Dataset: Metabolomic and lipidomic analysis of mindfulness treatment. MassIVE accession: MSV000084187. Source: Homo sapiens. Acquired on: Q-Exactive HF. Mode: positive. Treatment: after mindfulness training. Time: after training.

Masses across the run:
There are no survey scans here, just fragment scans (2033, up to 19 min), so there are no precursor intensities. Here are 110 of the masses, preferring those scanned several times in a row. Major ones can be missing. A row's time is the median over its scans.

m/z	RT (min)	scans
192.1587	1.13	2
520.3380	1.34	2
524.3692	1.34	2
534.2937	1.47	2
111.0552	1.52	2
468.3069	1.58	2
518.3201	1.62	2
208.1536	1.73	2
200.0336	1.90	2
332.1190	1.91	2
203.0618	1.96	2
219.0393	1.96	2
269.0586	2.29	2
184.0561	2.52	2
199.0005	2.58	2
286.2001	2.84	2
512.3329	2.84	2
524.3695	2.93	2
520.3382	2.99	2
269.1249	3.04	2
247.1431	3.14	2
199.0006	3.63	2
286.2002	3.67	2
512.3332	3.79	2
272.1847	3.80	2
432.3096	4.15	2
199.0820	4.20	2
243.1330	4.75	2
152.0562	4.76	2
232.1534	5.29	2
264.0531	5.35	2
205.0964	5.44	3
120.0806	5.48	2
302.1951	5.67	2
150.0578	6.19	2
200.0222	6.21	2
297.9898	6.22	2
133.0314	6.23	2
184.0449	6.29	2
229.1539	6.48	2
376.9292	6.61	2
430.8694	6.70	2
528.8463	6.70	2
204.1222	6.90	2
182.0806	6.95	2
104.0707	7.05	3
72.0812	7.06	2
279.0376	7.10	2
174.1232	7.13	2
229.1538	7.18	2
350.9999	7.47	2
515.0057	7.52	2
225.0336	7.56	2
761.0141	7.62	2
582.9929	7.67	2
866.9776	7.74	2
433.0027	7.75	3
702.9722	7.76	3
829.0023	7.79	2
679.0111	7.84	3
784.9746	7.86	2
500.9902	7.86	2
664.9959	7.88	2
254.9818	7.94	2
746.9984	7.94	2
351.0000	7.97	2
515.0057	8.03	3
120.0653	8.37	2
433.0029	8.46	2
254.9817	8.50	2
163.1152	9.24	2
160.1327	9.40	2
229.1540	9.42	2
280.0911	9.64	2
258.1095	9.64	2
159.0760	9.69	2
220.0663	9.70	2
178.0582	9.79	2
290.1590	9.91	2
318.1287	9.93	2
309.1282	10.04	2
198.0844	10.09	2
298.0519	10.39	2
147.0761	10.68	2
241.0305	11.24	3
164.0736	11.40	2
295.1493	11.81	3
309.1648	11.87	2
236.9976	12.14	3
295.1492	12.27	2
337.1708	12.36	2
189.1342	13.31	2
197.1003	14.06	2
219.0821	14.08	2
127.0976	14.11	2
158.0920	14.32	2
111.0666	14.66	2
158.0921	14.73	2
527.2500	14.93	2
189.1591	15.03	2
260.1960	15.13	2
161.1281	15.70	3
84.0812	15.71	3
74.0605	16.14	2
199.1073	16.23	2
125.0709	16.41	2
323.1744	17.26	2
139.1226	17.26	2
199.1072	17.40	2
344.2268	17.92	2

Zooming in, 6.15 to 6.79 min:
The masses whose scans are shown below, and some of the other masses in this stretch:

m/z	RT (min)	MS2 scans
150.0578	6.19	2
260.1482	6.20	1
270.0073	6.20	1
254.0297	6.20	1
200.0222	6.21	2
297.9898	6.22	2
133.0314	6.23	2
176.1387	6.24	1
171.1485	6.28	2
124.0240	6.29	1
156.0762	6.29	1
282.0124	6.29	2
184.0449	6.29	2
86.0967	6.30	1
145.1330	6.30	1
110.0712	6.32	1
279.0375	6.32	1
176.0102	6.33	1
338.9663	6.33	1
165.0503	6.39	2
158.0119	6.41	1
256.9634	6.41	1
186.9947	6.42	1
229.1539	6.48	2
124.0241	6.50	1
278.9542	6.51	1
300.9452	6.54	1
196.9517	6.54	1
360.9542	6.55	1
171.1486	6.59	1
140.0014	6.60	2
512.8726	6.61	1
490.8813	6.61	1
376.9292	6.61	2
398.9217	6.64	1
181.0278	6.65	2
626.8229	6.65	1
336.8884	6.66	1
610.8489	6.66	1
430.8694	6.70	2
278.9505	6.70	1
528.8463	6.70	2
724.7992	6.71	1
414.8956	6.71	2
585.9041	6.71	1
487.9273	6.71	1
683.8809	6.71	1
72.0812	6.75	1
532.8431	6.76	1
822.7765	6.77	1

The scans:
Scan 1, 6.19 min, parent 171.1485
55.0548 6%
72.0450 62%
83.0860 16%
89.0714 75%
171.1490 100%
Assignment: Likely formula C9H18N2O ([M+H]+, ion C9H19N2O+). (p = 0.90).
Fragment ions: 55.0548 C4H7+ loss of C5H12N2O; 72.0450 C3H6NO+ loss of C6H13N; 83.0860 C6H11+ loss of C3H8N2O; 89.0714 C3H9N2O+ loss of C6H10; 171.1490 precursor
Chance of each structure for C9H18N2O [M+H]+: 3-Cyclohexyl-1,1-dimethylurea, CN(C)C(=O)NC1CCCCC1 (0.28); something else (0.72)

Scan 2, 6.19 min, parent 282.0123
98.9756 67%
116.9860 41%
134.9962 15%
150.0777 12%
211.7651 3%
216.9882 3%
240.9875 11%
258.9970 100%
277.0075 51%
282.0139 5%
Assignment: Probably not a sample metabolite as such: calcium adduct ion, CaC6H12NO9+. (p = 0.74)

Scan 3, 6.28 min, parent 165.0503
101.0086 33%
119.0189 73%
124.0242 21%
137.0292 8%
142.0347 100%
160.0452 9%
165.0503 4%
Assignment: Probably not a sample metabolite as such: magnesium adduct ion, MgC6H9N2O2+. (p = 0.94)

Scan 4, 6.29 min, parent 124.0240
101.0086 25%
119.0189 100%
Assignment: Probably not a sample metabolite as such: magnesium adduct ion, MgC4H6NO2+. This scan alone may not settle the call. (p = 0.89)

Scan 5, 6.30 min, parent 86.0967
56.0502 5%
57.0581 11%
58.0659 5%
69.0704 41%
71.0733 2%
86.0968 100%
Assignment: Likely formula C5H11N ([M+H]+, ion C5H12N+). (p = 0.82).
Fragment ions: 56.0502 C3H6N+ loss of C2H6; 58.0659 C3H8N+ loss of C2H4; 69.0704 C5H9+ loss of NH3; 86.0968 precursor

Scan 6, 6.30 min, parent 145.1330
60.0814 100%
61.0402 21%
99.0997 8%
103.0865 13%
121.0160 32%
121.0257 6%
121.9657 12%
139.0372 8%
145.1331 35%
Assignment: Tentatively 1,3-Dipropan-2-ylurea, CC(C)NC(=O)NC(C)C or a related isomer (C7H16N2O, [M+H]+). (p = 0.60).
Fragment ions: 60.0814 C3H10N+ loss of C4H7NO; 103.0865 C4H11N2O+ loss of C3H6; 145.1331 precursor
Chance of each structure for C7H16N2O [M+H]+: 1,3-Dipropan-2-ylurea, CC(C)NC(=O)NC(C)C (0.39); something else (0.61)

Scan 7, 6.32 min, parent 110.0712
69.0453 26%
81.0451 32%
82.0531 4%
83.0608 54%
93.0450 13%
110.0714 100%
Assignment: The ion is C5H8N3+. May be an in-source fragment. (p = 1.00).
Fragment ions: 69.0453 C3H5N2+ loss of C2H3N; 81.0451 C4H5N2+ loss of CH3N; 83.0608 C4H7N2+ loss of HCN; 93.0450 C5H5N2+ loss of NH3; 110.0714 precursor

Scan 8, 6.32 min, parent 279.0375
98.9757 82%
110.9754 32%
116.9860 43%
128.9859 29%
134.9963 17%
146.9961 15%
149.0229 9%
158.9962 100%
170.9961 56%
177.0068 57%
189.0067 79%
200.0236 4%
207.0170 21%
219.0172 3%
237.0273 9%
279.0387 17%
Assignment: Probably not a sample metabolite as such: calcium adduct ion, CaC8H15O8+. (p = 0.93)

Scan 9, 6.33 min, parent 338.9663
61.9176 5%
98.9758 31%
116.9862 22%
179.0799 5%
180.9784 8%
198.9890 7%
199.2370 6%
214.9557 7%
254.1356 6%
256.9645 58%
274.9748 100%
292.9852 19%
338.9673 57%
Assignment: Likely inorganic or metal-containing ion. (p = 0.80)

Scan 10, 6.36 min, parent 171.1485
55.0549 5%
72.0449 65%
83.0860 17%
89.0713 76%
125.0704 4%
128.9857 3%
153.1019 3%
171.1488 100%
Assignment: Likely formula C9H18N2O ([M+H]+, ion C9H19N2O+). (p = 0.90).
Fragment ions: 55.0549 C4H7+ loss of C5H12N2O; 72.0449 C3H6NO+ loss of C6H13N; 83.0860 C6H11+ loss of C3H8N2O; 89.0713 C3H9N2O+ loss of C6H10; 171.1488 precursor
Chance of each structure for C9H18N2O [M+H]+: 3-Cyclohexyl-1,1-dimethylurea, CN(C)C(=O)NC1CCCCC1 (0.28); something else (0.72)

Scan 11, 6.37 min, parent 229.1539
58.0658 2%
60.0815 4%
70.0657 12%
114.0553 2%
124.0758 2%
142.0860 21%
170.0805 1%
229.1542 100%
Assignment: Tentatively Tmap, CC(C(=O)N1CCCC1C(=O)[O-])[N+](C)(C)C or a related isomer (C11H21N2O3, [M]+). (p = 0.51).
Fragment ions: 58.0658 C3H8N+ loss of C8H13NO3; 60.0815 C3H10N+ loss of C8H11NO3; 70.0657 C4H8N+ loss of C7H13NO3; 114.0553 C5H8NO2+ loss of C6H13NO; 124.0758 C7H10NO+ loss of C4H11NO2; 142.0860 C7H12NO2+ loss of C4H9NO; 170.0805 C8H12NO3+ loss of C3H9N; 229.1542 precursor
Chance of each structure for C11H20N2O3 [M]+: Tmap, CC(C(=O)N1CCCC1C(=O)[O-])[N+](C)(C)C (0.41); something else (0.59)

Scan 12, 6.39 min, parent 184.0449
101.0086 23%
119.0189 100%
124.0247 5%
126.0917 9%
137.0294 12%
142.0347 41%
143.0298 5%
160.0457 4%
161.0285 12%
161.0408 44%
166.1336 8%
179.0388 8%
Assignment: Neutral losses: C2H2O to 142.0347.

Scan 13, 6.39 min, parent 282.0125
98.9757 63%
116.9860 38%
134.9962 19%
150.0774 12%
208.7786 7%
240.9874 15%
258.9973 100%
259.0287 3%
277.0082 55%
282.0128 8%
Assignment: Probably not a sample metabolite as such: calcium adduct ion, CaC6H12NO9+. (p = 0.74)

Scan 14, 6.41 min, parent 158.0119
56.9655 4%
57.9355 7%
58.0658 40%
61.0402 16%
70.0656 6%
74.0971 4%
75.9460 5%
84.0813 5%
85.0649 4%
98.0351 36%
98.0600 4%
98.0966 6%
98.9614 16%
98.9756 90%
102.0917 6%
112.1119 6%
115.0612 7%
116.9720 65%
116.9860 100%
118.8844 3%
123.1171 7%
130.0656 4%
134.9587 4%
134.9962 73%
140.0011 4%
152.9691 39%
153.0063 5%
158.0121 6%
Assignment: Likely inorganic or metal-containing ion. (p = 0.80)

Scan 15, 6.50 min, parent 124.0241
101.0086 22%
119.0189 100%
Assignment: Probably not a sample metabolite as such: magnesium adduct ion, MgC4H6NO2+. (p = 0.91)

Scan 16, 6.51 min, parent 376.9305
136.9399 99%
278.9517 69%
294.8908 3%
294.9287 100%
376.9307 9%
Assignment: Likely inorganic or metal-containing ion. (p = 0.80)

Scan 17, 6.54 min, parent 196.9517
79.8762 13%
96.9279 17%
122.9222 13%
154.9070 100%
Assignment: Likely inorganic or metal-containing ion. (p = 0.65)

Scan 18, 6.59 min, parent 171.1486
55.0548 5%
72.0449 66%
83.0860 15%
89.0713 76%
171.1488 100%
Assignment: Likely formula C9H18N2O ([M+H]+, ion C9H19N2O+). (p = 0.91).
Fragment ions: 55.0548 C4H7+ loss of C5H12N2O; 72.0449 C3H6NO+ loss of C6H13N; 83.0860 C6H11+ loss of C3H8N2O; 89.0713 C3H9N2O+ loss of C6H10; 171.1488 precursor
Chance of each structure for C9H18N2O [M+H]+: 3-Cyclohexyl-1,1-dimethylurea, CN(C)C(=O)NC1CCCCC1 (0.28); something else (0.72)

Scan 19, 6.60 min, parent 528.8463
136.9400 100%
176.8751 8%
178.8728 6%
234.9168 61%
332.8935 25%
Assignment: Likely inorganic or metal-containing ion. (p = 0.80)

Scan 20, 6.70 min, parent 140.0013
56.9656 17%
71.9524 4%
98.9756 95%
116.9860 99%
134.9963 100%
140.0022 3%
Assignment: Likely inorganic or metal-containing ion. (p = 0.80)

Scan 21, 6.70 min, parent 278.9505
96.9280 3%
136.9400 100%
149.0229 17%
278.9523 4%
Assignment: Likely inorganic or metal-containing ion. (p = 0.65)

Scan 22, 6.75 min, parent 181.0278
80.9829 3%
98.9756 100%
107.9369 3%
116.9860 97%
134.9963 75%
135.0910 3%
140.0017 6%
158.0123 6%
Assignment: Probably not a sample metabolite as such: calcium adduct ion, CaC6H9N2O2+. (p = 0.89)

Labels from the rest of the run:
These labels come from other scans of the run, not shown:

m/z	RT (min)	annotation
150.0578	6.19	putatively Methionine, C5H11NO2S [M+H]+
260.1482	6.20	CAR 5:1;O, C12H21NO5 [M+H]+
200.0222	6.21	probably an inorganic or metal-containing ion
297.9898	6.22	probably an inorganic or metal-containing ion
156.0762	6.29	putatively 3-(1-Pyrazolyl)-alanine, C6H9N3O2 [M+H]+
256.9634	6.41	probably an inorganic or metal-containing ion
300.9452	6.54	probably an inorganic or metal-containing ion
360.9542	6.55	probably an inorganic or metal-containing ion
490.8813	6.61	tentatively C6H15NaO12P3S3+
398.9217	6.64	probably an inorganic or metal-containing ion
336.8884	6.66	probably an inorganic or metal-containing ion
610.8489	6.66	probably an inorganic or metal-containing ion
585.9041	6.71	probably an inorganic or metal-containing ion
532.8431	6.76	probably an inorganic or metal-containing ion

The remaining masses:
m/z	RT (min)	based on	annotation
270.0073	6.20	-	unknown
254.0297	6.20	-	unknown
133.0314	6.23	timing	probably [M+H-NH3]+ of the molecule that gives 150.0578 (putatively Methionine)
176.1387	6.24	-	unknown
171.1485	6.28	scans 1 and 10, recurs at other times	probably C9H18N2O [M+H]+ (perhaps background, or a peak's tail)
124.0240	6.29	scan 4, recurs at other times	probably a magnesium adduct ion (perhaps background, or a peak's tail)
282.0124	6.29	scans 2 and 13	probably a calcium adduct ion
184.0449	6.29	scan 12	unknown
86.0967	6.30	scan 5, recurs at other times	probably C5H11N [M+H]+ (perhaps background, or a peak's tail)
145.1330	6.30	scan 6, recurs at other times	tentatively 1,3-Dipropan-2-ylurea or an isomer, C7H16N2O [M+H]+, usually a lab contaminant (perhaps background, or a peak's tail)
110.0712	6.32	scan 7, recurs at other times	C5H8N3+ (perhaps background, or a peak's tail)
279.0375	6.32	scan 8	probably a calcium adduct ion
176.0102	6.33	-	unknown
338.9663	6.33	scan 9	probably an inorganic or metal-containing ion
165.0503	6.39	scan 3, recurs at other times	probably a magnesium adduct ion (perhaps background, or a peak's tail)
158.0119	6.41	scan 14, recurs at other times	probably an inorganic or metal-containing ion (perhaps background, or a peak's tail)
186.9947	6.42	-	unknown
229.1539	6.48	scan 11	tentatively Tmap or an isomer, C11H21N2O3 [M]+
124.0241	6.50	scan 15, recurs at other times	probably a magnesium adduct ion (perhaps background, or a peak's tail)
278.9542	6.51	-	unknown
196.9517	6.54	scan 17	probably an inorganic or metal-containing ion
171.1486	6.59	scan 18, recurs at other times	probably C9H18N2O [M+H]+ (perhaps background, or a peak's tail)
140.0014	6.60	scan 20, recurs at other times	probably an inorganic or metal-containing ion (perhaps background, or a peak's tail)
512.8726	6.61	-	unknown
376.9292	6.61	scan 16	probably an inorganic or metal-containing ion
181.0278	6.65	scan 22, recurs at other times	probably a calcium adduct ion (perhaps background, or a peak's tail)
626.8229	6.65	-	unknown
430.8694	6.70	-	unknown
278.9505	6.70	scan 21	probably an inorganic or metal-containing ion
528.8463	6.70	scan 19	probably an inorganic or metal-containing ion
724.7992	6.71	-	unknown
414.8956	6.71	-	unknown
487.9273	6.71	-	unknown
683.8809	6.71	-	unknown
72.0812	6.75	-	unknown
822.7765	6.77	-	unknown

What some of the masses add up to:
- At 6.19 min, 2 masses probably come from one molecule, putatively Methionine (C5H11NO2S): 150.0578 [M+H]+ and 133.0314 [M+H-NH3]+.